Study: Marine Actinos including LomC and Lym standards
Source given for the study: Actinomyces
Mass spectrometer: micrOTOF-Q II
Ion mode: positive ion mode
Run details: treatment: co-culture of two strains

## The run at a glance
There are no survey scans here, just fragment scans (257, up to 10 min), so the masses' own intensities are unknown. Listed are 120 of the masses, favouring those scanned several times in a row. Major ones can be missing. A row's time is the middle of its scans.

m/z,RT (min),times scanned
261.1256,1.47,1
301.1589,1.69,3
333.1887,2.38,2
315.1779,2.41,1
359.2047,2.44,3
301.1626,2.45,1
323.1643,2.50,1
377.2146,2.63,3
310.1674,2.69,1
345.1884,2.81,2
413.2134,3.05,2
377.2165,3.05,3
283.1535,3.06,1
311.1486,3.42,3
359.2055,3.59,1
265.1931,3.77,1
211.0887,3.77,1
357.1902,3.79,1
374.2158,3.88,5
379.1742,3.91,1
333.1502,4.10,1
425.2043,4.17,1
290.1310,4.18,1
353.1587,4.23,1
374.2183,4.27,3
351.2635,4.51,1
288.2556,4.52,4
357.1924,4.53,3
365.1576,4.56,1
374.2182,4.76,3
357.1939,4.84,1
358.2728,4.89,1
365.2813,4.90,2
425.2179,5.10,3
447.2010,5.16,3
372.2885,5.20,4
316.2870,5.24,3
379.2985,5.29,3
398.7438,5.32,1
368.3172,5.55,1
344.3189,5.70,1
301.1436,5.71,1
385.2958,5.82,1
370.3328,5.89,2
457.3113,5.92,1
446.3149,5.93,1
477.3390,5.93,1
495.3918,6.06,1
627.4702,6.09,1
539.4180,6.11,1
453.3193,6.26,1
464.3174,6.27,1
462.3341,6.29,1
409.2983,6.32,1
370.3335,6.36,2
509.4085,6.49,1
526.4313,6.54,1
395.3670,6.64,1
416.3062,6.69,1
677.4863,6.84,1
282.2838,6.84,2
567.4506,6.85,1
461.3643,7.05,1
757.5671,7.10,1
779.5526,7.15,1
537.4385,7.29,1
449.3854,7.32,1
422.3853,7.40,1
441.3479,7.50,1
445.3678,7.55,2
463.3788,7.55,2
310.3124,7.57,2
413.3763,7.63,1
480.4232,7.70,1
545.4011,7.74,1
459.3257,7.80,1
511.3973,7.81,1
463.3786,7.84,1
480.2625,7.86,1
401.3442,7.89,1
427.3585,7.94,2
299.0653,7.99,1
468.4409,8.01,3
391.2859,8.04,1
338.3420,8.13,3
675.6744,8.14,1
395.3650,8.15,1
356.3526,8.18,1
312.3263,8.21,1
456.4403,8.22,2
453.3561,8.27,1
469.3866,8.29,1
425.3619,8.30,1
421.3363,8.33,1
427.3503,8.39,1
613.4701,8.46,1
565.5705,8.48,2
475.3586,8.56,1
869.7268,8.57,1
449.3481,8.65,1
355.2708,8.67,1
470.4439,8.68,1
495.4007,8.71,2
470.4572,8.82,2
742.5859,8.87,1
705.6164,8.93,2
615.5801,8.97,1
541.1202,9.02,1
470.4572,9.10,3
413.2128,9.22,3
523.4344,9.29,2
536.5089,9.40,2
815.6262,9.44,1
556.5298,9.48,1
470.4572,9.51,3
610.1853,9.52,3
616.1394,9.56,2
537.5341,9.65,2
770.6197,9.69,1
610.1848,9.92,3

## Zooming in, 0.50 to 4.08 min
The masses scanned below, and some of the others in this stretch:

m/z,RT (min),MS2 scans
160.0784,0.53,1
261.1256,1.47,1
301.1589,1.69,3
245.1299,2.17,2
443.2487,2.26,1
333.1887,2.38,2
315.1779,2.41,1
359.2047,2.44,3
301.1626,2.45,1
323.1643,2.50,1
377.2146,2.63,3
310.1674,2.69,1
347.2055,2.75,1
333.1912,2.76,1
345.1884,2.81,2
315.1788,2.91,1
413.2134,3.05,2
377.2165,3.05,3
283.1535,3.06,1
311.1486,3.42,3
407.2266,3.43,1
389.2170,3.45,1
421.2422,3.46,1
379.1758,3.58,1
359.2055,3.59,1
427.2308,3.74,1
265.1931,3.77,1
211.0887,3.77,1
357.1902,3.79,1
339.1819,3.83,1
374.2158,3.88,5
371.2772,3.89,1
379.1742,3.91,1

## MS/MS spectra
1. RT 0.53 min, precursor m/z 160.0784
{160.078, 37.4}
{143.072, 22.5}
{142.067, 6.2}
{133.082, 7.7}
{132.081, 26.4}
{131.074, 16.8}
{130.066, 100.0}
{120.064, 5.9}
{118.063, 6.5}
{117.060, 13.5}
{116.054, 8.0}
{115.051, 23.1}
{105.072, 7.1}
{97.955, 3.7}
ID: [M+H]+ of C10H9NO; best candidate, uncertain: quinolin-4-ylmethanol, OCc1ccnc2ccccc12. (p = 0.59). Class: Quinolines and derivatives.
Annotated peaks:
- 105.072 C8H9+ loss of C2HNO
- 130.066 C9H8N+ loss of CH2O
- 132.081 C9H10N+ loss of CO
- 142.067 C10H8N+ loss of H2O
Possible structures for C10H9NO [M+H]+ (probability):
- 59% quinolin-4-ylmethanol, OCc1ccnc2ccccc12
- 41% something else

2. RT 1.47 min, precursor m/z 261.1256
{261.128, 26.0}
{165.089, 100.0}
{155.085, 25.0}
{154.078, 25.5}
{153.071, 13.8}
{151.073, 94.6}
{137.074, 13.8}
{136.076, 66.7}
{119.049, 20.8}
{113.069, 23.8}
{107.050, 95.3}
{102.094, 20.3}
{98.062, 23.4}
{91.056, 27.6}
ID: The ion is C14H17N2O3+. (p = 0.97).
Annotated peaks:
- 91.056 C7H7+
- 98.062 C5H8NO+
- 107.050 C7H7O+
- 119.049 C8H7O+
- 136.076 C8H10NO+
- 153.071 C12H9+
- 155.085 C12H11+

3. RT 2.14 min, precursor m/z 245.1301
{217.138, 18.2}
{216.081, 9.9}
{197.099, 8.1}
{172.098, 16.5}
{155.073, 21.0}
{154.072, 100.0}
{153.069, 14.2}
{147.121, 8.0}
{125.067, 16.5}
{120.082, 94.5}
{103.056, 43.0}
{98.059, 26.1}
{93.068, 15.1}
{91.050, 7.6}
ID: Likely formula C14H16N2O2 ([M+H]+, ion C14H17N2O2+). (p = 0.94).
Annotated peaks:
- 91.050 C2H7N2O2+
- 93.068 C2H9N2O2+
- 98.059 C5H8NO+
- 103.056 C8H7+
- 120.082 C8H10N+
- 153.069 C12H9+ loss of C2H8N2O2
Possible structures (probability):
- 26% cyclo(L-Phe-D-Pro), O=C1NC(Cc2ccccc2)C(=O)N2CCCC12 as [M+H]+
- 3% Prolylyphenylalanine, O=C(O)C(Cc1ccccc1)NC(=O)C1CCCN1 as [M+H-H2O]+
- 71% something else

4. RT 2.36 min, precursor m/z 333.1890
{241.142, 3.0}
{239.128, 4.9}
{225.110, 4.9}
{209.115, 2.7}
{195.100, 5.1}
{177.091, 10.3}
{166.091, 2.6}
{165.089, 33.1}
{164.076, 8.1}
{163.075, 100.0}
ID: Likely formula C12H24N6O5 ([M+H]+, ion C12H25N6O5+). (p = 0.96).
Annotated peaks:
- 239.128 C9H15N6O2+
Possible structures for C12H24N6O5 [M+H]+ (probability):
- 47% COCN(COC)c1nc(NCO)nc(N(COC)COC)n1
- 30% COCNc1nc(N(CO)COC)nc(N(COC)COC)n1
- 23% something else

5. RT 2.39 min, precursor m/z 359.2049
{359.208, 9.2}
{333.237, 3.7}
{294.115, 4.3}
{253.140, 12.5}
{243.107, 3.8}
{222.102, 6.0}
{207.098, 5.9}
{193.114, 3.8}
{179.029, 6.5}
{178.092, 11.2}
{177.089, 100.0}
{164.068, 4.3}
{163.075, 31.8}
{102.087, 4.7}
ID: [M+H-H2O]+ of C14H28N6O6; probably COCN(CO)c1nc(N(COC)COC)nc(N(COC)COC)n1 or a near isomer. (p = 0.75).
Annotated peaks:
- 163.075 C10H11O2+
- 207.098 C7H15N2O5+
- 253.140 C10H17N6O2+
- 359.208 precursor
Possible structures for C14H28N6O6 [M+H-H2O]+ (probability):
- 43% COCN(CO)c1nc(N(COC)COC)nc(N(COC)COC)n1
- 57% something else

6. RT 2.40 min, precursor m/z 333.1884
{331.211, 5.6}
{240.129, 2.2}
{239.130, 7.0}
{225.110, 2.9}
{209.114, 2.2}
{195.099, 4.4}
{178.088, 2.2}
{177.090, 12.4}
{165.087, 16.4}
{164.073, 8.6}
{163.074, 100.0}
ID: Likely formula C12H24N6O5 ([M+H]+, ion C12H25N6O5+). (p = 0.95).
Annotated peaks:
- 195.099 C6H15N2O5+
Possible structures for C12H24N6O5 [M+H]+ (probability):
- 47% COCN(COC)c1nc(NCO)nc(N(COC)COC)n1
- 30% COCNc1nc(N(CO)COC)nc(N(COC)COC)n1
- 23% something else

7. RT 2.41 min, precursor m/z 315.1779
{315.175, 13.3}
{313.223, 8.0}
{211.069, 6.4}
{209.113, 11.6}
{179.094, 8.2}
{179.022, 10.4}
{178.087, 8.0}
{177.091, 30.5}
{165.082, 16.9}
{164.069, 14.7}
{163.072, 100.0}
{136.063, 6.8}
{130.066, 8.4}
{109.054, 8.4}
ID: Best ion formula, uncertain: C12H23N6O4+. Another ion of the same compound would help confirm this. (p = 0.70).
Annotated peaks:
- 130.066 C9H8N+
- 136.063 C5H6N5+
- 209.113 C8H13N6O+
- 315.175 precursor

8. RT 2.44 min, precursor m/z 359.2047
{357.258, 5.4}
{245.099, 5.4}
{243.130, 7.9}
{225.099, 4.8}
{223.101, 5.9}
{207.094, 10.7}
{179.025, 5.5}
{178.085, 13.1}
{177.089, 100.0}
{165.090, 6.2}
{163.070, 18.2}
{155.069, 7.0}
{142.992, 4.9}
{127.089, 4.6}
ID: [M+H-H2O]+ of C14H28N6O6; probably COCN(CO)c1nc(N(COC)COC)nc(N(COC)COC)n1 or a near isomer. (p = 0.75).
Annotated peaks:
- 225.099 C9H13N4O3+
- 245.099 C7H13N6O4+
Possible structures for C14H28N6O6 [M+H-H2O]+ (probability):
- 43% COCN(CO)c1nc(N(COC)COC)nc(N(COC)COC)n1
- 57% something else

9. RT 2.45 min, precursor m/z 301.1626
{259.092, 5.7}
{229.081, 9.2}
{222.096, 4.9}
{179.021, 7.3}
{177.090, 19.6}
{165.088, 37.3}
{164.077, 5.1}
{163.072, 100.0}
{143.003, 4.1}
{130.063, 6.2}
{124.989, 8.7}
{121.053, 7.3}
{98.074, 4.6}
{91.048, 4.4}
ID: Likely formula C11H20N6O4 ([M+H]+, ion C11H21N6O4+). A better scan would help confirm this. (p = 0.83).
Possible structures (probability):
- 15% COCNc1nc(N(CO)COC)nc(N(CO)COC)n1 as [M+H-H2O]+
- 6% COCNc1nc(NC(C)=O)nc(N(COC)COC)n1 as [M+H]+
- 5% COCN(CO)c1nc(NCO)nc(N(COC)COC)n1 as [M+H-H2O]+
- 3% COCNc1nc(N(C)COC)nc(N(C=O)COC)n1 as [M+H]+
- 71% something else

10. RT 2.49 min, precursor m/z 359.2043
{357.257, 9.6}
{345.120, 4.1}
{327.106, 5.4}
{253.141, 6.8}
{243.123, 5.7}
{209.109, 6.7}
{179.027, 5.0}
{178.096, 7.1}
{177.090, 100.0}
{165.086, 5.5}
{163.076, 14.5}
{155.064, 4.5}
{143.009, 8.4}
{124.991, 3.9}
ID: [M+H-H2O]+ of C14H28N6O6; a weak lead is COCN(CO)c1nc(N(COC)COC)nc(N(COC)COC)n1 or something close to it. A better scan would help confirm this. (p = 0.69).
Annotated peaks:
- 143.009 C4H3N2O4+
- 163.076 C10H11O2+
- 253.141 C10H17N6O2+
Possible structures for C14H28N6O6 [M+H-H2O]+ (probability):
- 27% COCN(CO)c1nc(N(COC)COC)nc(N(COC)COC)n1
- 73% something else

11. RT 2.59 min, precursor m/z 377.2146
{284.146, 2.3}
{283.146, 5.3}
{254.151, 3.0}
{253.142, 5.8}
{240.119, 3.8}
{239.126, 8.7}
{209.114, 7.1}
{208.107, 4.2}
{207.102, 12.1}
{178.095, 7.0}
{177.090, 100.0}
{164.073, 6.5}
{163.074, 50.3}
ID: Level 3: C14H28N6O6 | [M+H]+ | c1(N(COC)COC)nc(N(CO)COC)nc(N(COC)COC)n1 or isomer.
Annotated peaks:
- 253.142 C9H21N2O6+

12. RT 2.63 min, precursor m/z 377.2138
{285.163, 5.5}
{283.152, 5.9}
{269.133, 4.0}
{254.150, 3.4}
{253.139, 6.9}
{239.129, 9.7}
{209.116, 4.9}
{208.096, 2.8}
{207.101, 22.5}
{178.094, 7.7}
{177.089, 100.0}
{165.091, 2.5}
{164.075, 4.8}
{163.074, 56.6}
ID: C14H28N6O6, [M+H]+: COCN(CO)c1nc(N(COC)COC)nc(N(COC)COC)n1 or an isomer (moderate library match).
Annotated peaks:
- 253.139 C9H21N2O6+
- 283.152 C11H19N6O3+

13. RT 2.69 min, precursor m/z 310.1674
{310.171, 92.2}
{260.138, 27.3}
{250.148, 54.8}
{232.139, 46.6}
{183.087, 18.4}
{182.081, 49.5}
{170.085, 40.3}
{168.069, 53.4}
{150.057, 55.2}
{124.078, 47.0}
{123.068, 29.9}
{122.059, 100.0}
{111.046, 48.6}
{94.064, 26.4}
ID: Fragments with one fitting formula: 111.046 C6H7O2+.

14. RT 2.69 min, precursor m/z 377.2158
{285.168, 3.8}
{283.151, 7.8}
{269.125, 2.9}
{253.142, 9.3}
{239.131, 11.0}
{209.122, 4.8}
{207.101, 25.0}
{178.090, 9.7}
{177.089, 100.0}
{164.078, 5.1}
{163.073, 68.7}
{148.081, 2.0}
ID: [M+H]+ of C14H28N6O6; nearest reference COCN(CO)c1nc(N(COC)COC)nc(N(COC)COC)n1, or a close isomer.
Annotated peaks:
- 283.151 C11H19N6O3+

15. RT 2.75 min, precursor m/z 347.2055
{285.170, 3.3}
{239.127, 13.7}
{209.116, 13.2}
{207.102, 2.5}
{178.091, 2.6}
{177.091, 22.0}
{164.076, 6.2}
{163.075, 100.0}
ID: [M+H]+ of C13H26N6O5; best candidate, uncertain: COCNc1nc(N(COC)COC)nc(N(COC)COC)n1. (p = 0.69). Class: Triazines.
Possible structures for C13H26N6O5 [M+H]+ (probability):
- 69% COCNc1nc(N(COC)COC)nc(N(COC)COC)n1
- 31% something else

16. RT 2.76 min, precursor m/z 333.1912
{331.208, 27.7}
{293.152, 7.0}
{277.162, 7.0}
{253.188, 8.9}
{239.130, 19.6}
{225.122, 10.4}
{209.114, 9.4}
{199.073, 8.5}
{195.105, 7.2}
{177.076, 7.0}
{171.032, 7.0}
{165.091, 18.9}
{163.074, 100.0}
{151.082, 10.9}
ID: Likely formula C12H24N6O5 ([M+H]+, ion C12H25N6O5+). A better scan would help confirm this. (p = 0.91).
Annotated peaks:
- 199.073 C8H11N2O4+
- 209.114 C7H17N2O5+
- 277.162 C9H21N6O4+ loss of C3H4O
Possible structures for C12H24N6O5 [M+H]+ (probability):
- 42% COCN(COC)c1nc(NCO)nc(N(COC)COC)n1
- 27% COCNc1nc(N(CO)COC)nc(N(COC)COC)n1
- 31% something else

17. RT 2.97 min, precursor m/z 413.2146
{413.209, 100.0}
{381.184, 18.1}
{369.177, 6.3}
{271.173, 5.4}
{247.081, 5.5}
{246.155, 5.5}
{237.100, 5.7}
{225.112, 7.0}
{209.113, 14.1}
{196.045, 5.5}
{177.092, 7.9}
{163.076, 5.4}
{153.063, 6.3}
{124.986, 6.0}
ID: Best ion formula, uncertain: C15H30N6NaO6+. Another ion of the same compound would help confirm this. (p = 0.55).
Annotated peaks:
- 163.076 C10H11O2+
- 177.092 C11H13O2+
- 369.177 C14H26N4NaO6+ loss of CH4N2
- 381.184 C14H26N6NaO5+ loss of CH4O
- 413.209 precursor

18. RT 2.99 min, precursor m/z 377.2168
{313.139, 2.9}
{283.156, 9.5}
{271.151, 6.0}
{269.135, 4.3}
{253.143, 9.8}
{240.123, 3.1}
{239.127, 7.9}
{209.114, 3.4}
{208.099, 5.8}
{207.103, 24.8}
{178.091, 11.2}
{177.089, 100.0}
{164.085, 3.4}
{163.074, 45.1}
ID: C14H28N6O6, [M+H]+: C(OC)N(COC)c1nc(N(CO)COC)nc(N(COC)COC)n1 or an isomer (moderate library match).

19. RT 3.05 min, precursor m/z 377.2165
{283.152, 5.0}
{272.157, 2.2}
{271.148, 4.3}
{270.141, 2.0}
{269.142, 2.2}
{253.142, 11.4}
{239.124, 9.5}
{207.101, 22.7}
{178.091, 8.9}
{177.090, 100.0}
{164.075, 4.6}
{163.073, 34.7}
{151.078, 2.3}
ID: C14H28N6O6, [M+H]+: COCN(CO)c1nc(N(COC)COC)nc(N(COC)COC)n1 or an isomer (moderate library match).
Annotated peaks:
- 239.124 C8H19N2O6+
- 253.142 C9H21N2O6+
- 283.152 C11H19N6O3+

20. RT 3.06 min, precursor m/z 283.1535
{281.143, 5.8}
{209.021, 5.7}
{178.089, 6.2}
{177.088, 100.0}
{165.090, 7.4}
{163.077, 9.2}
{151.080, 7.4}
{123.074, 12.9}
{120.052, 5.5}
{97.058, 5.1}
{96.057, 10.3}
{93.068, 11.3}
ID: No confident match or formula.

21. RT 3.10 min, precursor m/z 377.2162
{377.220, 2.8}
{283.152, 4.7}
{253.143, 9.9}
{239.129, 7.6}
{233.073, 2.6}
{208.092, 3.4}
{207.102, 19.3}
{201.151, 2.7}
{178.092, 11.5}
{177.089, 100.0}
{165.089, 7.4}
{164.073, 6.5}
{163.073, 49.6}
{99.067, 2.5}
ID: Level 3: C14H28N6O6 | [M+H]+ | O(C)CN(COC)c1nc(N(CO)COC)nc(N(COC)COC)n1 or isomer.
Annotated peaks:
- 283.152 C11H19N6O3+

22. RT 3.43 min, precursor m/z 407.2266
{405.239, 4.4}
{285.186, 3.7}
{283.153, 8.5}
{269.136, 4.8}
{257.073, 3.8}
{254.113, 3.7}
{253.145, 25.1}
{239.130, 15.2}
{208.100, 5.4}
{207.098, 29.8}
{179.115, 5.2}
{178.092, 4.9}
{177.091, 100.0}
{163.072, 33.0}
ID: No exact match. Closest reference: a known compound, COCN(CO)c1nc(N(COC)COC)nc(N(COC)COC)n1 ([M+H]+ 377.2143), shifted by +30.0106 (+CH2O). Formula C15H30N6O7, [M+H]+. The link is tentative.
Annotated peaks:
- 177.091 C11H13O2+

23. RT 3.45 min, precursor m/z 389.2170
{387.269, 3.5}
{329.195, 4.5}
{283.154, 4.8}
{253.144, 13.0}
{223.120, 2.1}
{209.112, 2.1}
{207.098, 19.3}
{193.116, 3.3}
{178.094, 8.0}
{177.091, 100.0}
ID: Likely formula C15H28N6O6 ([M+H]+, ion C15H29N6O6+). (p = 0.85).
Annotated peaks:
- 177.091 C11H13O2+
- 283.154 C11H19N6O3+
- 329.195 C13H25N6O4+ loss of C2H4O2
Possible structures for C15H28N6O6 [M+H]+ (probability):
- 10% COCN(COC)c1nc(N(COC)COC)nc(N2COC(C)OC2)n1
- 3% COCN(COC)c1nc(N(COC)COC)nc(N(COC)C(C)=O)n1 (in silico)
- 87% something else

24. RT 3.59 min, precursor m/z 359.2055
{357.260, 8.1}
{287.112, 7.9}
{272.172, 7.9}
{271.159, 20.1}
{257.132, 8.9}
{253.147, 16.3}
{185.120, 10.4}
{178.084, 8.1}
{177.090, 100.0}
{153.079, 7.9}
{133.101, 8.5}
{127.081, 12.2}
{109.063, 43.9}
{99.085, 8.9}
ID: Best ion formula, uncertain: C14H27N6O5+. Another ion of the same compound would help confirm this. (p = 0.53).
Annotated peaks:
- 109.063 C2H9N2O3+
- 133.101 C10H13+
- 272.172 C11H22N5O3+ loss of C3H5NO2
- 287.112 C9H15N6O5+ loss of C5H12

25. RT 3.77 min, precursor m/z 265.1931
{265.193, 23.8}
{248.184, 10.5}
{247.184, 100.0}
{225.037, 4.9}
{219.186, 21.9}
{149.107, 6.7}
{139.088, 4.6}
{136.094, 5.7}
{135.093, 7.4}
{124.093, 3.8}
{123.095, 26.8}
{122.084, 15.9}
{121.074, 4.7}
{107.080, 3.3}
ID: Tentative formulas, best first: C13H30O3P+ 0.41. Neutral losses: CH2O2 to 219.186.

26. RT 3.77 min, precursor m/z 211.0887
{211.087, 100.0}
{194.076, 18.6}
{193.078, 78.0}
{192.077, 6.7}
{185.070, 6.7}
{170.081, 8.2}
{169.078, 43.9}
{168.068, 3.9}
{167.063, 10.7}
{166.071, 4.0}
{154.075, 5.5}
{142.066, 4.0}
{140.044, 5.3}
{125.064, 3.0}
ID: [M+H]+ of C13H10N2O: 1-acetyl beta carboline, CC(=O)c1nccc2c1[nH]c1ccccc12. (p = 0.92). Class: Harmala alkaloids.
Annotated peaks:
- 142.066 C10H8N+ loss of C3H3NO
- 169.078 C11H9N2+ loss of C2H2O
- 185.070 C11H9N2O+ loss of C2H2
- 193.078 C13H9N2+ loss of H2O
- 211.087 precursor
Possible structures for C13H10N2O [M+H]+ (probability):
- 92% 1-acetyl beta carboline, CC(=O)c1nccc2c1[nH]c1ccccc12
- 8% something else

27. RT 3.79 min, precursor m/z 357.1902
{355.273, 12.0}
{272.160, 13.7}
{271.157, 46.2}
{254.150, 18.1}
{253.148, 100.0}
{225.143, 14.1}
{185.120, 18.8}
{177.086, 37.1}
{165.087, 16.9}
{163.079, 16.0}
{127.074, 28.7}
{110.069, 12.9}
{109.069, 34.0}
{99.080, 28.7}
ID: Neutral losses: C5H8O4 to 225.143.

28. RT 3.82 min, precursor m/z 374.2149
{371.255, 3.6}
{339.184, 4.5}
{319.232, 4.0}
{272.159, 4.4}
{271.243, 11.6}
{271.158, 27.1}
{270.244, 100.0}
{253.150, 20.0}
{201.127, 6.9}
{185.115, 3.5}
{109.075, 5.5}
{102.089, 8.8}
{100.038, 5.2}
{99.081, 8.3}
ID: Best ion formula, uncertain: C18H32NO7+. (p = 0.66).
Annotated peaks:
- 99.081 C6H11O+
- 201.127 C14H17O+
- 339.184 C18H27O6+ loss of H2O + NH3

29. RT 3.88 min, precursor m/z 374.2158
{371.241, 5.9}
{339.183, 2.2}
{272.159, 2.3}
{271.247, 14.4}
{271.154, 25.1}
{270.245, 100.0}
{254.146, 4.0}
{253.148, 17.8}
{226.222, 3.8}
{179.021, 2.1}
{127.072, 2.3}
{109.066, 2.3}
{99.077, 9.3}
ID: Best ion formula, uncertain: C18H32NO7+. (p = 0.66).
Annotated peaks:
- 271.154 C14H23O5+

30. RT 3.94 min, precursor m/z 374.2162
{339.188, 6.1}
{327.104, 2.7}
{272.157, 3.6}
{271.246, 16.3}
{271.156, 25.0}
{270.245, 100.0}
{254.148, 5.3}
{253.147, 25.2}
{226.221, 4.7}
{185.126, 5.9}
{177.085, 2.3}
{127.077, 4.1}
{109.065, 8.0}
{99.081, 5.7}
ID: Best ion formula, uncertain: C18H32NO7+. (p = 0.66).
Annotated peaks:
- 99.081 C6H11O+
- 109.065 C7H9O+
- 127.077 C7H11O2+
- 271.156 C14H23O5+

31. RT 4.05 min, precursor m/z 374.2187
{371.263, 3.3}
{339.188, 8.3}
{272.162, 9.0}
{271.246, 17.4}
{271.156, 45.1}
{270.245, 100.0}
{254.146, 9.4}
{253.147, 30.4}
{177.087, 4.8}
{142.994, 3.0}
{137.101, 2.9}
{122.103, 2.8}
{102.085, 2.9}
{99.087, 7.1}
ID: Best ion formula, uncertain: C18H32NO7+. (p = 0.66).
Annotated peaks:
- 271.156 C14H23O5+

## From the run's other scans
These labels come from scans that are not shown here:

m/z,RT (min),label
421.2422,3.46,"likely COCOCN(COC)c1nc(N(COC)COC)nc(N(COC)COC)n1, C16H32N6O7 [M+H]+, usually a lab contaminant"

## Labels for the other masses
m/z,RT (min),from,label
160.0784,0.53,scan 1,"tentatively quinolin-4-ylmethanol, C10H9NO [M+H]+"
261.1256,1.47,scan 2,C14H17N2O3+
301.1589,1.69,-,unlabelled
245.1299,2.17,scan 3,probably C14H16N2O2 [M+H]+
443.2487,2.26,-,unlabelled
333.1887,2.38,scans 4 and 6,probably C12H24N6O5 [M+H]+
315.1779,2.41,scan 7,tentatively C12H23N6O4+
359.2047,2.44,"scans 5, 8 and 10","likely COCN(CO)c1nc(N(COC)COC)nc(N(COC)COC)n1 or an isomer, C14H28N6O6 [M+H-H2O]+, usually a lab contaminant"
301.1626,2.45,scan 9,probably C11H20N6O4 [M+H]+
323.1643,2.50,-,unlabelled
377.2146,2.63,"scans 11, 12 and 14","tentatively COCN(CO)c1nc(N(COC)COC)nc(N(COC)COC)n1 or an isomer, C14H28N6O6 [M+H]+, usually a lab contaminant"
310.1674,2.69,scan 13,unlabelled
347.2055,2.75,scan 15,"tentatively COCNc1nc(N(COC)COC)nc(N(COC)COC)n1, C13H26N6O5 [M+H]+, usually a lab contaminant"
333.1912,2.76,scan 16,probably C12H24N6O5 [M+H]+
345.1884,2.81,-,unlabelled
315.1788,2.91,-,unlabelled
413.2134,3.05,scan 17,tentatively C15H30N6NaO6+
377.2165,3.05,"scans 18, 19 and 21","tentatively COCN(CO)c1nc(N(COC)COC)nc(N(COC)COC)n1 or an isomer, C14H28N6O6 [M+H]+, usually a lab contaminant"
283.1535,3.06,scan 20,unlabelled
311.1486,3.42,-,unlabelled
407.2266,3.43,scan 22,probably C15H30N6O7 [M+H]+
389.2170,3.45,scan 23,probably C15H28N6O6 [M+H]+
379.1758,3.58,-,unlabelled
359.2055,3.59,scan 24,tentatively C14H27N6O5+
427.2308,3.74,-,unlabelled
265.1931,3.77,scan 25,unlabelled
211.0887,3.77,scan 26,"1-acetyl beta carboline, C13H10N2O [M+H]+"
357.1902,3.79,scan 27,unlabelled
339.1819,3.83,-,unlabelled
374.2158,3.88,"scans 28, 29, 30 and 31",tentatively C18H32NO7+
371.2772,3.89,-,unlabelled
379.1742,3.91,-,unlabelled